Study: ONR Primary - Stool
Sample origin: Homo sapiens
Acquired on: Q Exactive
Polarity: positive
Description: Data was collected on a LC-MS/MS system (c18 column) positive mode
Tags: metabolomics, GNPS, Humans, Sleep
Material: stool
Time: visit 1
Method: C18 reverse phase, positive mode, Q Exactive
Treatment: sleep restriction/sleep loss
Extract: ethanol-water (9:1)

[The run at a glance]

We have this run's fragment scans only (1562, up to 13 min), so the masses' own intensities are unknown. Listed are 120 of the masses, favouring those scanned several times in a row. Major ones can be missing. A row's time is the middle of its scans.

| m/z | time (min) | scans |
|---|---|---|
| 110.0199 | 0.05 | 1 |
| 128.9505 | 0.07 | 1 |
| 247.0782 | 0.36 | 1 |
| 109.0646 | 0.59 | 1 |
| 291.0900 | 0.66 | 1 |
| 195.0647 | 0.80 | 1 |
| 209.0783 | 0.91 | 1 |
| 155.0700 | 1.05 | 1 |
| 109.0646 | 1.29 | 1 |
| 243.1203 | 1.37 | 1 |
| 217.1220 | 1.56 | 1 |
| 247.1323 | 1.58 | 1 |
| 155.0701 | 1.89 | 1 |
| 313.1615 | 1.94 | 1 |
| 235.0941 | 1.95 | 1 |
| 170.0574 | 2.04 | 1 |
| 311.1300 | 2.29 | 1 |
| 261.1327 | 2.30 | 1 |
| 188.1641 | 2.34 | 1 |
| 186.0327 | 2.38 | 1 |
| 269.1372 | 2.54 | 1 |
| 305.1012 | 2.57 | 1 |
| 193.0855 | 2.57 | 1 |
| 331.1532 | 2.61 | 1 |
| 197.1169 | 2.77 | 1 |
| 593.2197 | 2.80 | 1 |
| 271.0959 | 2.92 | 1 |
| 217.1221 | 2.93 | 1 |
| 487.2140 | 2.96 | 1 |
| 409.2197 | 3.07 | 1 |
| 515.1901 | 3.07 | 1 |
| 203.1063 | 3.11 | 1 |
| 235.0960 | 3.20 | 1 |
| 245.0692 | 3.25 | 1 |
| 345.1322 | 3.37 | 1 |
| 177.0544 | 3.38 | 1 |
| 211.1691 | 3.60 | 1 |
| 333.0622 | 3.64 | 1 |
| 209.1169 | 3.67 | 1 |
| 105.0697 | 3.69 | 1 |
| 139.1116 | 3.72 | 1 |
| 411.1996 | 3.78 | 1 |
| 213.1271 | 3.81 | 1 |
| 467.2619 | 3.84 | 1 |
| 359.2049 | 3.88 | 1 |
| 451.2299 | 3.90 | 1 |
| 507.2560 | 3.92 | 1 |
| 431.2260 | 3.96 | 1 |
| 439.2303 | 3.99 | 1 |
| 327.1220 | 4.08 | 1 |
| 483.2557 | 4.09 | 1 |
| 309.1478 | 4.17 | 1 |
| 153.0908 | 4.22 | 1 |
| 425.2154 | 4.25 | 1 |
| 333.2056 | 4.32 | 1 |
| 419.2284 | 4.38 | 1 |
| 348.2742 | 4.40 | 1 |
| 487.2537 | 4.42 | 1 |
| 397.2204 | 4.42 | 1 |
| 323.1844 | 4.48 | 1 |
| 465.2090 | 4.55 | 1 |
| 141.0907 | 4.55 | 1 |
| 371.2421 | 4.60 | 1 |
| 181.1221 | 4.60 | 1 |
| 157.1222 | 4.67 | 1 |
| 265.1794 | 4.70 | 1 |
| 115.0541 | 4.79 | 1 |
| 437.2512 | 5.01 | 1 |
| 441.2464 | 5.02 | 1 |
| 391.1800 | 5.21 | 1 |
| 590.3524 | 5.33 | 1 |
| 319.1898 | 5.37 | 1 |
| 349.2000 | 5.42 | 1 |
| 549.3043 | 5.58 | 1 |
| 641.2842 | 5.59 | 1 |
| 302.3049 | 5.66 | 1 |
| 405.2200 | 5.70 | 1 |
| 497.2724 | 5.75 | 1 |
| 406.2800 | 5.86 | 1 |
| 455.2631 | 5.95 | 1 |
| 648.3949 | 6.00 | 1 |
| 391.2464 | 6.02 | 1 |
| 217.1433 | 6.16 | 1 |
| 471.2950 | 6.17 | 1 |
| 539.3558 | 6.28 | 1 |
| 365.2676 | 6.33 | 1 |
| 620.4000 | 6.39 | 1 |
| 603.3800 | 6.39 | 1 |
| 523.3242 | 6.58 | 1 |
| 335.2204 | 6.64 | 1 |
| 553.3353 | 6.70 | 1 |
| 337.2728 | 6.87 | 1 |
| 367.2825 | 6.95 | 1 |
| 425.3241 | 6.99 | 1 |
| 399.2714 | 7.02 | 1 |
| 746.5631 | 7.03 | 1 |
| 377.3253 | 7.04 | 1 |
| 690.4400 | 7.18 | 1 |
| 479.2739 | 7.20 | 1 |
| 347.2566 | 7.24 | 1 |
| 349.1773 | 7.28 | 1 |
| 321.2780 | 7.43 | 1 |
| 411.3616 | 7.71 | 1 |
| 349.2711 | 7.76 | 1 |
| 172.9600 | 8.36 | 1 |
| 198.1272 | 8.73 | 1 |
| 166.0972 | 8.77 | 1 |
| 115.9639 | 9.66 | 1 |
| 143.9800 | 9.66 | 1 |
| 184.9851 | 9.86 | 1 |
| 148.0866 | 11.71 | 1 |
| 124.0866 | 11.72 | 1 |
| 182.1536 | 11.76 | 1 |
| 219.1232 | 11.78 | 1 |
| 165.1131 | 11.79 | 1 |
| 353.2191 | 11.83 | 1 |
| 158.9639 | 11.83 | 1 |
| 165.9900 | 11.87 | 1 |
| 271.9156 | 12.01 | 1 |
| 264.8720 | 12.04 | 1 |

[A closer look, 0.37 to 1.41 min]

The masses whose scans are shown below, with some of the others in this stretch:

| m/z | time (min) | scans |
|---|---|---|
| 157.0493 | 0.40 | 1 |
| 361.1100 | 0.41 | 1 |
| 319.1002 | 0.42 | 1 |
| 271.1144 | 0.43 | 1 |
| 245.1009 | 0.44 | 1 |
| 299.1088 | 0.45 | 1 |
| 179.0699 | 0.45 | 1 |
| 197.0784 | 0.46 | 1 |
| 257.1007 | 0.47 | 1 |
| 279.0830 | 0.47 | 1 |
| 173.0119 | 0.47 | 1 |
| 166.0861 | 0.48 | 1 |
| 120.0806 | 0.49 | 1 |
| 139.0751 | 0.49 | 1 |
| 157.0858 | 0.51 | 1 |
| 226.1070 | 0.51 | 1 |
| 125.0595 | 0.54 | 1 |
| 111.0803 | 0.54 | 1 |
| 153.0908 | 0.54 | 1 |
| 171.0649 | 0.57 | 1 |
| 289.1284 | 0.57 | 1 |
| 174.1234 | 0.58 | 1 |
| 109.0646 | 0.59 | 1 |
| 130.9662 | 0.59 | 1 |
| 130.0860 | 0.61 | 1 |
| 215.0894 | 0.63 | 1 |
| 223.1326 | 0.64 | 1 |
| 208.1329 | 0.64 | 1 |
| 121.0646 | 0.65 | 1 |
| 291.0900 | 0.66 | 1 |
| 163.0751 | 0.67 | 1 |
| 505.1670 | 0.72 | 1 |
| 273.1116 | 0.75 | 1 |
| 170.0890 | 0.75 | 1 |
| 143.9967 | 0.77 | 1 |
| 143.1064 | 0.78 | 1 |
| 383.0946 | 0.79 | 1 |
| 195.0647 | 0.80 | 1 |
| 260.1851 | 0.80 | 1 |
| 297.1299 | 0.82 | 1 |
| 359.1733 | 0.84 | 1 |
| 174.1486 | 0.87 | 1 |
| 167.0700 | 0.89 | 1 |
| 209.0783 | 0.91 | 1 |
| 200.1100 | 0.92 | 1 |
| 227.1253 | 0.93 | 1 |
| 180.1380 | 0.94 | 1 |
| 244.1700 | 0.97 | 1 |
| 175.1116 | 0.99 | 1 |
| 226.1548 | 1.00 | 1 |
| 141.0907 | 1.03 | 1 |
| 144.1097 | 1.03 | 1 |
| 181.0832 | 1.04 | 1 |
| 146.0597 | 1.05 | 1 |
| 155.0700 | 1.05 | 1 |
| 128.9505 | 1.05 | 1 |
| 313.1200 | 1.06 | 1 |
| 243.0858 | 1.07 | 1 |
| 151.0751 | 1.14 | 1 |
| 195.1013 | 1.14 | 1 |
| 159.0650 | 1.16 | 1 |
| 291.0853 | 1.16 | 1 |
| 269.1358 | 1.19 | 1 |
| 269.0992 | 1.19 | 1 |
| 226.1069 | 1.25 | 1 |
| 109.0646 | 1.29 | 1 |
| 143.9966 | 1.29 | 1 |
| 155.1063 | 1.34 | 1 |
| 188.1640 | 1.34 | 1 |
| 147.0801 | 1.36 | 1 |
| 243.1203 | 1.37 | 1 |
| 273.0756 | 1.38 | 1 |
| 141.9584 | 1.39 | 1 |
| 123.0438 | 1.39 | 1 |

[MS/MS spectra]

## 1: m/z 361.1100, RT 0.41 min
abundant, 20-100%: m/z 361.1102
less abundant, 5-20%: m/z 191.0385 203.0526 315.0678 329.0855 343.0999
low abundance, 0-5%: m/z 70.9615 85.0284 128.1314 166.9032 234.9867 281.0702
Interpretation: Ion C13H22NaO10+, likely [M+Na]+ of C13H22O10; structure open. Confidence 0.79.
Fragment ions: 85.0284 = C4H5O2+ | 203.0526 = C6H12NaO6+ | 315.0678 = C11H16NaO9+ loss of C2H6O | 343.0999 = C13H20NaO9+ loss of H2O | 361.1102 = C13H22NaO10+ precursor

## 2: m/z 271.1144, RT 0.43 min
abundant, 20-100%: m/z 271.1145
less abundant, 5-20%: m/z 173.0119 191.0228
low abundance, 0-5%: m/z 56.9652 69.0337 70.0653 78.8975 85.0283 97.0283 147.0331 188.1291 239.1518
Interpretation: Small ions: 85.0283 C4H5O2+, 70.0653 C4H8N+, 69.0337 C4H5O+. Possible markers: 70.0653 (proline immonium).

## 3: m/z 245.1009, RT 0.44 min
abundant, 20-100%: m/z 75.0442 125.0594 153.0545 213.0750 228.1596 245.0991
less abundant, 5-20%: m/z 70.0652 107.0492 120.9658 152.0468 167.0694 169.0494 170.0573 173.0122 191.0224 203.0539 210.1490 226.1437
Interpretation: Ion C11H17O6+, likely [M+H]+ of C11H16O6; structure open. Confidence 0.75.
Fragment ions: 75.0442 = C3H7O2+ | 107.0492 = C7H7O+ | 125.0594 = C7H9O2+ | 153.0545 = C8H9O3+ loss of C3H8O3 | 167.0694 = C9H11O3+ loss of C2H6O3 | 169.0494 = C8H9O4+ loss of C3H8O2 | 203.0539 = C8H11O6+ loss of C3H6 | 213.0750 = C10H13O5+ loss of CH4O | 245.0991 = C11H17O6+ precursor

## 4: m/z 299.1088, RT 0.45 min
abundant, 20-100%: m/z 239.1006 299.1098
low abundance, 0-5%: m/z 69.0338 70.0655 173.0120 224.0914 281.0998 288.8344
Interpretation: Mass differences fit H2O to 281.0998. Small ions: 70.0655 C4H8N+, 69.0338 C4H5O+.

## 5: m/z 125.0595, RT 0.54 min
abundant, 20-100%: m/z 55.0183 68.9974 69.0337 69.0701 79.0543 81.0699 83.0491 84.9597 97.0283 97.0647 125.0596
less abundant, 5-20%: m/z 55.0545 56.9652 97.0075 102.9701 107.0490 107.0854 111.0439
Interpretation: Ion formula C7H9O2+; adduct and structure open. Confidence 1.00.
Fragment ions: 55.0183 = C3H3O+ loss of C4H6O | 55.0545 = C4H7+ loss of C3H2O2 | 68.9974 = C3HO2+ loss of C4H8 | 69.0337 = C4H5O+ loss of C3H4O | 69.0701 = C5H9+ loss of C2O2 | 79.0543 = C6H7+ loss of CH2O2 | 81.0699 = C6H9+ loss of CO2 | 83.0491 = C5H7O+ loss of C2H2O | 97.0283 = C5H5O2+ loss of C2H4 | 97.0647 = C6H9O+ loss of CO | 107.0490 = C7H7O+ loss of H2O | 111.0439 = C6H7O2+ loss of CH2 | 125.0596 = C7H9O2+ precursor

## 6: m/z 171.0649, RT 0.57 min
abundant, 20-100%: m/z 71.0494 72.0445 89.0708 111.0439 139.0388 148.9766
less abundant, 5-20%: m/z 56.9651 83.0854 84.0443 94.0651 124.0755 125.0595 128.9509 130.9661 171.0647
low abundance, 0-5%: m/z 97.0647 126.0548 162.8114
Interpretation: Ion C8H11O4+, likely [M+H]+ of C8H10O4; structure open. Confidence 0.95.
Fragment ions: 71.0494 = C4H7O+ | 83.0854 = C6H11+ loss of C2O4 | 97.0647 = C6H9O+ loss of C2H2O3 | 111.0439 = C6H7O2+ loss of C2H4O2 | 125.0595 = C7H9O2+ loss of CH2O2 | 139.0388 = C7H7O3+ loss of CH4O | 171.0647 = C8H11O4+ precursor

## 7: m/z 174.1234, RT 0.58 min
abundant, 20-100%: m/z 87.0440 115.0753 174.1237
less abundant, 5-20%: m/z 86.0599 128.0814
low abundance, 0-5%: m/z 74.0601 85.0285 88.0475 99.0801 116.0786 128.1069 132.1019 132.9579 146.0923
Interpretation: Ion C7H16N3O2+, likely [M+H]+ of C7H15N3O2; structure open. Confidence 0.99. Class: Carboxylic acids and derivatives.
Fragment ions: 86.0599 = C4H8NO+ loss of C3H8N2O | 87.0440 = C4H7O2+ loss of C3H9N3 | 115.0753 = C6H11O2+ loss of CH5N3 | 128.0814 = C5H10N3O+ loss of C2H6O | 132.1019 = C6H14NO2+ loss of CH2N2 | 146.0923 = C5H12N3O2+ loss of C2H4 | 174.1237 = C7H16N3O2+ precursor
Chance of each structure for C7H15N3O2 [M+H]+: ethyl 4-(diaminomethylideneamino)butanoate, CCOC(=O)CCCNC(=N)N (in silico): 0.17 | something else: 0.83

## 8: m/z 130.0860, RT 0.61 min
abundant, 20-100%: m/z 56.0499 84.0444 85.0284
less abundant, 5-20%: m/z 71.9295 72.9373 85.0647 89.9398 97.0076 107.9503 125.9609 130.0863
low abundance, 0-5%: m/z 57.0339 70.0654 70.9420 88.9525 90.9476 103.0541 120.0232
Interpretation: Ion formula C6H12NO2+; adduct and structure open. Confidence 0.99.
Fragment ions: 56.0499 = C3H6N+ loss of C3H6O2 | 57.0339 = C3H5O+ loss of C3H7NO | 84.0444 = C4H6NO+ loss of C2H6O | 85.0284 = C4H5O2+ loss of C2H7N | 85.0647 = C5H9O+ loss of CH3NO | 130.0863 = C6H12NO2+ precursor

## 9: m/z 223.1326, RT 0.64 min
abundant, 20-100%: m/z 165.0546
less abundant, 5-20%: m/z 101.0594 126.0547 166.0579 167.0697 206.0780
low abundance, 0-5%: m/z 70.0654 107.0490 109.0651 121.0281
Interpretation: Ion formula C13H19O3+; adduct and structure open. Confidence 0.96.
Fragment ions: 101.0594 = C5H9O2+ | 121.0281 = C7H5O2+ | 165.0546 = C9H9O3+ loss of C4H10 | 167.0697 = C9H11O3+ loss of C4H8

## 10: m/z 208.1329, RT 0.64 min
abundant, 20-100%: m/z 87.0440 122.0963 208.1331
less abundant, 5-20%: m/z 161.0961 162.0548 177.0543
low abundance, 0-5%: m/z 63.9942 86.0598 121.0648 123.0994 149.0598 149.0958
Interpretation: Ion formula C12H18NO2+; adduct and structure open. Confidence 0.99.
Fragment ions: 87.0440 = C4H7O2+ | 122.0963 = C8H12N+ loss of C4H6O2 | 161.0961 = C11H13O+ loss of CH5NO | 208.1331 = C12H18NO2+ precursor
Chance of each structure for C12H18NO2 [M]+: 4-(2,4,6-trimethylpyridin-1-ium-1-yl)butanoic acid, Cc1cc(C)[n+](CCCC(=O)O)c(C)c1: 0.24 | something else: 0.76

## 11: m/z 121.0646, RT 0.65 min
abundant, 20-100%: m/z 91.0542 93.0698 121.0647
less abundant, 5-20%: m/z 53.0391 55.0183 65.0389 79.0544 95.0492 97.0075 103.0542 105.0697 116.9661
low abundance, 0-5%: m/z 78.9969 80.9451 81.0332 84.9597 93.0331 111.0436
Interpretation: Ion formula C8H9O+; adduct and structure open. Confidence 1.00.
Fragment ions: 53.0391 = C4H5+ loss of C4H4O | 55.0183 = C3H3O+ loss of C5H6 | 65.0389 = C5H5+ loss of C3H4O | 79.0544 = C6H7+ loss of C2H2O | 91.0542 = C7H7+ loss of CH2O | 93.0698 = C7H9+ loss of CO | 95.0492 = C6H7O+ loss of C2H2 | 103.0542 = C8H7+ loss of H2O | 121.0647 = C8H9O+ precursor

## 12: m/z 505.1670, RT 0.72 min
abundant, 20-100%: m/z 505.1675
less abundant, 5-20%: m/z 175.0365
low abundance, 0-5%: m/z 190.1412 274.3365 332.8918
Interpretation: Best ion formula, uncertain: C23H30NaO11+. Confidence 0.67.
Fragment ions: 175.0365 = C8H8NaO3+ | 505.1675 = C23H30NaO11+ precursor

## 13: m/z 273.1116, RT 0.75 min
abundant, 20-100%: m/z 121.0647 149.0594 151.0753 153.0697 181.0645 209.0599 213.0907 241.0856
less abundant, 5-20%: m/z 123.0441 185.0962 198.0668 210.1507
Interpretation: Level 3: related to the [M+H]+ ion of Rhapontigenin, COc1ccc(C=Cc2cc(O)cc(O)c2)cc1O, with +CH2 (+14.0157 Da). That gives C16H16O4 ([M+H]+). Probably one more CH2 (methylated form or homolog); the site is not known. The link is tentative.
Fragment ions: 121.0647 = C8H9O+ | 123.0441 = C7H7O2+ | 149.0594 = C9H9O2+ | 151.0753 = C9H11O2+ | 153.0697 = C12H9+ | 181.0645 = C13H9O+ loss of C3H8O3 | 185.0962 = C13H13O+ loss of C3H4O3 | 209.0599 = C14H9O2+ | 213.0907 = C14H13O2+ loss of C2H4O2 | 241.0856 = C15H13O3+ loss of CH4O

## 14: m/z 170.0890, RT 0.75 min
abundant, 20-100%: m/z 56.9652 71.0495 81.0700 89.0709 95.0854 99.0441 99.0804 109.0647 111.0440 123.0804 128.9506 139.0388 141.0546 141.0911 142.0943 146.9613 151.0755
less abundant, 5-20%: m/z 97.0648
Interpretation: Ion formula C9H13O3+; adduct and structure open. What was isolated is the M+1 isotope of that ion. Confidence 0.97.

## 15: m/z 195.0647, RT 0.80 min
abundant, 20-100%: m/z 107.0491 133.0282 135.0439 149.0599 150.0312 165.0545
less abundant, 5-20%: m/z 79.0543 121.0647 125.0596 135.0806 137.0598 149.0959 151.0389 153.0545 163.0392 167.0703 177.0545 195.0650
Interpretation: Ion formula C10H11O4+; adduct and structure open. Confidence 1.00.
Fragment ions: 79.0543 = C6H7+ | 107.0491 = C7H7O+ loss of C3H4O3 | 121.0647 = C8H9O+ loss of C2H2O3 | 125.0596 = C7H9O2+ loss of C3H2O2 | 133.0282 = C8H5O2+ loss of C2H6O2 | 135.0439 = C8H7O2+ loss of C2H4O2 | 137.0598 = C8H9O2+ loss of C2H2O2 | 149.0599 = C9H9O2+ loss of CH2O2 | 150.0312 = C8H6O3+• | 151.0389 = C8H7O3+ loss of C2H4O | 153.0545 = C8H9O3+ loss of C2H2O | 163.0392 = C9H7O3+ loss of CH4O | 165.0545 = C9H9O3+ loss of CH2O | 167.0703 = C9H11O3+ loss of CO | 177.0545 = C10H9O3+ loss of H2O | 195.0650 = C10H11O4+ precursor

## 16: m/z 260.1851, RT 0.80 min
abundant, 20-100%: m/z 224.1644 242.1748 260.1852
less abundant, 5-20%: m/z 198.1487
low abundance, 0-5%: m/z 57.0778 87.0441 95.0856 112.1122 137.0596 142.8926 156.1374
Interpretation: Ion formula C13H26NO4+; adduct and structure open. Confidence 1.00.
Fragment ions: 87.0441 = C4H7O2+ | 95.0856 = C7H11+ | 112.1122 = C7H14N+ | 137.0596 = C8H9O2+ | 156.1374 = C9H18NO+ | 198.1487 = C11H20NO2+ loss of C2H6O2 | 224.1644 = C13H22NO2+ loss of 2 H2O | 242.1748 = C13H24NO3+ loss of H2O | 260.1852 = C13H26NO4+ precursor

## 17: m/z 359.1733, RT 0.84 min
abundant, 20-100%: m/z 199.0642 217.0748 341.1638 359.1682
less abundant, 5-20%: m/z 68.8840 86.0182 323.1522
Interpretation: Mass differences fit H2O to 341.1638, 2 H2O to 323.1522.

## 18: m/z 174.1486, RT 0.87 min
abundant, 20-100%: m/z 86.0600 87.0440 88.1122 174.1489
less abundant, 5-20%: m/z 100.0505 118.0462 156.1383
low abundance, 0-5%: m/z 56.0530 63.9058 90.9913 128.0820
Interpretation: Ion C9H20NO2+, likely [M+H]+ of C9H19NO2; structure open. Confidence 0.98. Class: Carboxylic acids and derivatives.
Fragment ions: 86.0600 = C4H8NO+ loss of C5H12O | 87.0440 = C4H7O2+ loss of C5H13N | 88.1122 = C5H14N+ loss of C4H6O2 | 156.1383 = C9H18NO+ loss of H2O | 174.1489 = C9H20NO2+ precursor
Chance of each structure for C9H19NO2 [M+H]+: 4-(pentylamino)butanoic acid, CCCCCNCCCC(=O)O: 0.31 | 4-(3-methylbutylamino)butanoic acid, CC(C)CCNCCCC(=O)O: 0.05 | something else: 0.64

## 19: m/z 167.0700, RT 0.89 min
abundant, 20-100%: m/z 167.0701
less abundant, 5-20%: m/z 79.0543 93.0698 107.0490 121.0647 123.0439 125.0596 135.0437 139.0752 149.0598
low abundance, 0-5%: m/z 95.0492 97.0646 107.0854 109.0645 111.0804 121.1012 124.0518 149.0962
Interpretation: Ion formula C9H11O3+; adduct and structure open. Confidence 1.00.
Fragment ions: 79.0543 = C6H7+ loss of C3H4O3 | 93.0698 = C7H9+ loss of C2H2O3 | 95.0492 = C6H7O+ loss of C3H4O2 | 97.0646 = C6H9O+ loss of C3H2O2 | 107.0490 = C7H7O+ loss of C2H4O2 | 109.0645 = C7H9O+ loss of C2H2O2 | 111.0804 = C7H11O+ loss of C2O2 | 121.0647 = C8H9O+ loss of CH2O2 | 123.0439 = C7H7O2+ loss of C2H4O | 124.0518 = C7H8O2+• | 125.0596 = C7H9O2+ loss of C2H2O | 135.0437 = C8H7O2+ loss of CH4O | 139.0752 = C8H11O2+ loss of CO | 149.0598 = C9H9O2+ loss of H2O | 167.0701 = C9H11O3+ precursor

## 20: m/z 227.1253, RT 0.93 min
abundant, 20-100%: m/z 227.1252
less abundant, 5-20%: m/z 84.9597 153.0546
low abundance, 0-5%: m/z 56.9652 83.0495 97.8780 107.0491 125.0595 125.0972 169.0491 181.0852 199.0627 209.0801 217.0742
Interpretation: Small ions: 153.0546 C8H9O3+.

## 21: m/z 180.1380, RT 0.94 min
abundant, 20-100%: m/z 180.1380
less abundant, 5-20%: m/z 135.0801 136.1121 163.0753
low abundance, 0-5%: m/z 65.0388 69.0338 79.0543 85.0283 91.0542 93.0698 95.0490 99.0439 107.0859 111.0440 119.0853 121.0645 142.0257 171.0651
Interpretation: Ion formula C11H18NO+; adduct and structure open. Confidence 0.99.
Fragment ions: 65.0388 = C5H5+ | 69.0338 = C4H5O+ | 79.0543 = C6H7+ | 91.0542 = C7H7+ loss of C4H11NO | 93.0698 = C7H9+ loss of C4H9NO | 95.0490 = C6H7O+ loss of C5H11N | 107.0859 = C8H11+ loss of C3H7NO | 119.0853 = C9H11+ loss of C2H7NO | 121.0645 = C8H9O+ loss of C3H9N | 136.1121 = C9H14N+ loss of C2H4O | 180.1380 = C11H18NO+ precursor

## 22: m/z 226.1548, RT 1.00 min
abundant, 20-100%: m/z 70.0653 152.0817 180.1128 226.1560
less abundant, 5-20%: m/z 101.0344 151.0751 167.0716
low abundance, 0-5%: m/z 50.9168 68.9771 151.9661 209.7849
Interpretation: Best ion formula, uncertain: C11H20N3O2+. Confidence 0.51.
Fragment ions: 70.0653 = C4H8N+ | 101.0344 = C3H5N2O2+ | 151.0751 = C9H11O2+ loss of C2H9N3 | 152.0817 = C7H10N3O+ loss of C4H10O | 180.1128 = C9H14N3O+ loss of C2H6O | 226.1560 = C11H20N3O2+ precursor

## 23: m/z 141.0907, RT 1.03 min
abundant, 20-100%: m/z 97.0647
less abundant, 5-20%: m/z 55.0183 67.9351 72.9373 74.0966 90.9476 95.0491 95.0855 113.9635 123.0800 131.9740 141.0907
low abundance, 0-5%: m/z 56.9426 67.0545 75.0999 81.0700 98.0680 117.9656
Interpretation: Ion formula C8H13O2+; adduct and structure open. Confidence 1.00.
Fragment ions: 55.0183 = C3H3O+ loss of C5H10O | 81.0700 = C6H9+ loss of C2H4O2 | 95.0491 = C6H7O+ loss of C2H6O | 95.0855 = C7H11+ loss of CH2O2 | 97.0647 = C6H9O+ loss of C2H4O | 141.0907 = C8H13O2+ precursor
Chance of each structure for C8H12O2 [M+H]+: ethenyl hex-2-enoate, C=COC(=O)C=CCCC: 0.23 | 6-ethenoxyhex-1-en-3-one, C=COCCCC(=O)C=C: 0.07 | CCCC=CC(=O)CC=O (in silico): 0.05 | 5-oxooct-6-enal, CC=CC(=O)CCCC=O: 0.04 | ethenyl 4-methylpent-2-enoate, C=COC(=O)C=CC(C)C: 0.04 | something else: 0.57

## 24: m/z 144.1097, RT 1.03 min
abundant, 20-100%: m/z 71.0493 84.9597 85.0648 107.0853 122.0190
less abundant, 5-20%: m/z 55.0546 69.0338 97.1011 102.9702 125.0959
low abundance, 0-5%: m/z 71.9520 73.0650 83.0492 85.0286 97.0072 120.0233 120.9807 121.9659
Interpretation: Unknown.

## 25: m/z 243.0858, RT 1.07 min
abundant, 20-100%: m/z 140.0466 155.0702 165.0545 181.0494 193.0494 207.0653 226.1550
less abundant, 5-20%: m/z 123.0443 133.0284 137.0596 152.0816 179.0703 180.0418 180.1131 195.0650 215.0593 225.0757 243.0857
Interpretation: Ion C11H15O6+, likely [M+H]+ of C11H14O6; structure open. Confidence 0.98. Class: Organooxygen compounds.
Fragment ions: 123.0443 = C7H7O2+ | 133.0284 = C8H5O2+ | 137.0596 = C8H9O2+ | 140.0466 = C7H8O3+• | 155.0702 = C8H11O3+ loss of C3H4O3 | 165.0545 = C9H9O3+ loss of C2H6O3 | 179.0703 = C10H11O3+ loss of CH2O2 + H2O | 180.0418 = C9H8O4+• | 181.0494 = C9H9O4+ loss of C2H6O2 | 193.0494 = C10H9O4+ | 195.0650 = C10H11O4+ loss of CH4O2 | 207.0653 = C11H11O4+ loss of 2 H2O | 225.0757 = C11H13O5+ loss of H2O | 243.0857 = C11H15O6+ precursor
Chance of each structure for C11H14O6 [M+H]+: 2,3-dihydroxy-1-(4-hydroxy-3,5-dimethoxyphenyl)propan-1-one, COc1cc(C(=O)C(O)CO)cc(OC)c1O: 0.48 | methyl 2-hydroxy-2-(4-hydroxy-3,5-dimethoxyphenyl)acetate, COC(=O)C(O)c1cc(OC)c(O)c(OC)c1: 0.04 | something else: 0.48

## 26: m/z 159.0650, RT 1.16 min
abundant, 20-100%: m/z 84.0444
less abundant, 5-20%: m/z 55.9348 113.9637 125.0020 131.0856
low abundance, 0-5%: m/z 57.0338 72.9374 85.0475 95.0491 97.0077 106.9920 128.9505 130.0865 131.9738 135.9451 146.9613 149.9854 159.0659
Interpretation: Best ion formula, uncertain: C7H11O4+. Much of the strong signal is not assigned to this ion.

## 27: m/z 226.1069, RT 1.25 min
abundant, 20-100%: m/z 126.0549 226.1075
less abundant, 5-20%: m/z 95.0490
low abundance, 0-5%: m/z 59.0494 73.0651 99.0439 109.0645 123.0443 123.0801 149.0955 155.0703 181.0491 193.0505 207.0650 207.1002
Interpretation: The ion is best explained as C11H16NO4+.
Fragment ions: 95.0490 = C6H7O+ | 126.0549 = C6H8NO2+ | 226.1075 = C11H16NO4+ precursor

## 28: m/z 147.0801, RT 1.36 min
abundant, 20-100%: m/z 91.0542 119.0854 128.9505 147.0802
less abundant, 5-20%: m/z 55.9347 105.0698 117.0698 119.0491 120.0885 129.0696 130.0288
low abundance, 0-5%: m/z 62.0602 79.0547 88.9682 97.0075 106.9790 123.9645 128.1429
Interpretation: Ion formula C10H11O+; adduct and structure open. Confidence 1.00.
Fragment ions: 91.0542 = C7H7+ loss of C3H4O | 105.0698 = C8H9+ loss of C2H2O | 117.0698 = C9H9+ loss of CH2O | 119.0491 = C8H7O+ loss of C2H4 | 119.0854 = C9H11+ loss of CO | 129.0696 = C10H9+ loss of H2O | 147.0802 = C10H11O+ precursor

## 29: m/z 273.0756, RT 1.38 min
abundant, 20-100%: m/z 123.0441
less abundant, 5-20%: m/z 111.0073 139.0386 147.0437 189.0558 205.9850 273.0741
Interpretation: Ion formula C15H13O5+; adduct and structure open. Confidence 1.00.
Fragment ions: 111.0073 = C5H3O3+ | 123.0441 = C7H7O2+ | 139.0386 = C7H7O3+ | 147.0437 = C9H7O2+ | 273.0741 = C15H13O5+ precursor

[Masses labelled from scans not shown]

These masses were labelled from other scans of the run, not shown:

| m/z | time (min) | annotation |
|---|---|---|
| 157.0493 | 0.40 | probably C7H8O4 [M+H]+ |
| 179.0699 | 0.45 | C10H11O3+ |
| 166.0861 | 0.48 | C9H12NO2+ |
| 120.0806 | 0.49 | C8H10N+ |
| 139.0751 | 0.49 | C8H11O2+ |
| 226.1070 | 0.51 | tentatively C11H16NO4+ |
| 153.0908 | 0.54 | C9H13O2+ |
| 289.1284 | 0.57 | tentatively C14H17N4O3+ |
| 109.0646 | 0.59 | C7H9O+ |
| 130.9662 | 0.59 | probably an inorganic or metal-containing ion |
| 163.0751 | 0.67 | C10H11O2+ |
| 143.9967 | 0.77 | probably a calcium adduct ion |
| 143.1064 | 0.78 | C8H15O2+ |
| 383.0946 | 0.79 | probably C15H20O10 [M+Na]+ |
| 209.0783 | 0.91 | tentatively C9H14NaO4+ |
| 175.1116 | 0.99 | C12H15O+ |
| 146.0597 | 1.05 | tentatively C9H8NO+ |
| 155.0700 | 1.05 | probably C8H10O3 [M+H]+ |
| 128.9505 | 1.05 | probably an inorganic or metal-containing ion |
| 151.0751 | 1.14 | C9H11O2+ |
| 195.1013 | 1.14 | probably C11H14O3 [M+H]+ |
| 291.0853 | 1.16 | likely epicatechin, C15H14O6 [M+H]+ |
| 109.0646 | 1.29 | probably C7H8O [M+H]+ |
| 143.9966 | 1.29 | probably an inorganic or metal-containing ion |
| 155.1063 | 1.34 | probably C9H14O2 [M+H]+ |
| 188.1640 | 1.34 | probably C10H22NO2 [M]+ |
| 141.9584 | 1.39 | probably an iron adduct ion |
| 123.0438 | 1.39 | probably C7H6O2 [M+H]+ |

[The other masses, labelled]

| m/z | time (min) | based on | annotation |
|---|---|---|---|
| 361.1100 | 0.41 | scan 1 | probably C13H22O10 [M+Na]+ |
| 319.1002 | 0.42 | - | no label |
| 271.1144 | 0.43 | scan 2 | no label |
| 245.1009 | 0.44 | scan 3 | probably C11H16O6 [M+H]+ |
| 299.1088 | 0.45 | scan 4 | no label |
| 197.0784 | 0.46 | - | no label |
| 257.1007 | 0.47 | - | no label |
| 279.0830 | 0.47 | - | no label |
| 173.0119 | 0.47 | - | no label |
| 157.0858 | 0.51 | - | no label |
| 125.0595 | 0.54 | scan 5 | C7H9O2+ |
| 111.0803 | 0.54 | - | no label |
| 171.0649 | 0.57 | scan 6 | probably C8H10O4 [M+H]+ |
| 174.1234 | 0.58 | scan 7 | probably C7H15N3O2 [M+H]+ |
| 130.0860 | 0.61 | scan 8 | C6H12NO2+ |
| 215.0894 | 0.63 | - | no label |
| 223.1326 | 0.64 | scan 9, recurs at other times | C13H19O3+ (perhaps background, or a peak's tail) |
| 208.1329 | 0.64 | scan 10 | C12H18NO2+ |
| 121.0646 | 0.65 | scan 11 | C8H9O+ |
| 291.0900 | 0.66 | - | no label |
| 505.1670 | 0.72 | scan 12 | tentatively C23H30NaO11+ |
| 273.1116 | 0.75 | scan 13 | probably C16H16O4 [M+H]+ |
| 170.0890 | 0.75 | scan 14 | perhaps an isotope peak of C9H13O3+ |
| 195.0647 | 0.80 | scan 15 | C10H11O4+ |
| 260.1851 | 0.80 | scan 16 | C13H26NO4+ |
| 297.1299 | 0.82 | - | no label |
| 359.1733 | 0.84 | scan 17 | no label |
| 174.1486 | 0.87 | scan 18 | probably C9H19NO2 [M+H]+ |
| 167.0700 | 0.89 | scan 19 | C9H11O3+ |
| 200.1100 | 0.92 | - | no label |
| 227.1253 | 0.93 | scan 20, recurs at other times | no label (perhaps background, or a peak's tail) |
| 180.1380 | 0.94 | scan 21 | C11H18NO+ |
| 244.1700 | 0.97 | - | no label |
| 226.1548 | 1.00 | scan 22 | tentatively C11H20N3O2+ |
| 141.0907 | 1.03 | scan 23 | C8H13O2+ |
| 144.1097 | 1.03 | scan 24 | no label |
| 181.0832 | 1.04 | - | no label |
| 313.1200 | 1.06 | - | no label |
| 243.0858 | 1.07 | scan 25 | probably C11H14O6 [M+H]+ |
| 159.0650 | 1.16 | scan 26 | tentatively C7H11O4+ (the spectrum may be mixed) |
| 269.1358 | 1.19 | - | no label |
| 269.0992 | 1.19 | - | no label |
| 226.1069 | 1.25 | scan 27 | C11H16NO4+ |
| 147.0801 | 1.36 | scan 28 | C10H11O+ |
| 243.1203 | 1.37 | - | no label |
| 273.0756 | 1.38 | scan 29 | C15H13O5+ |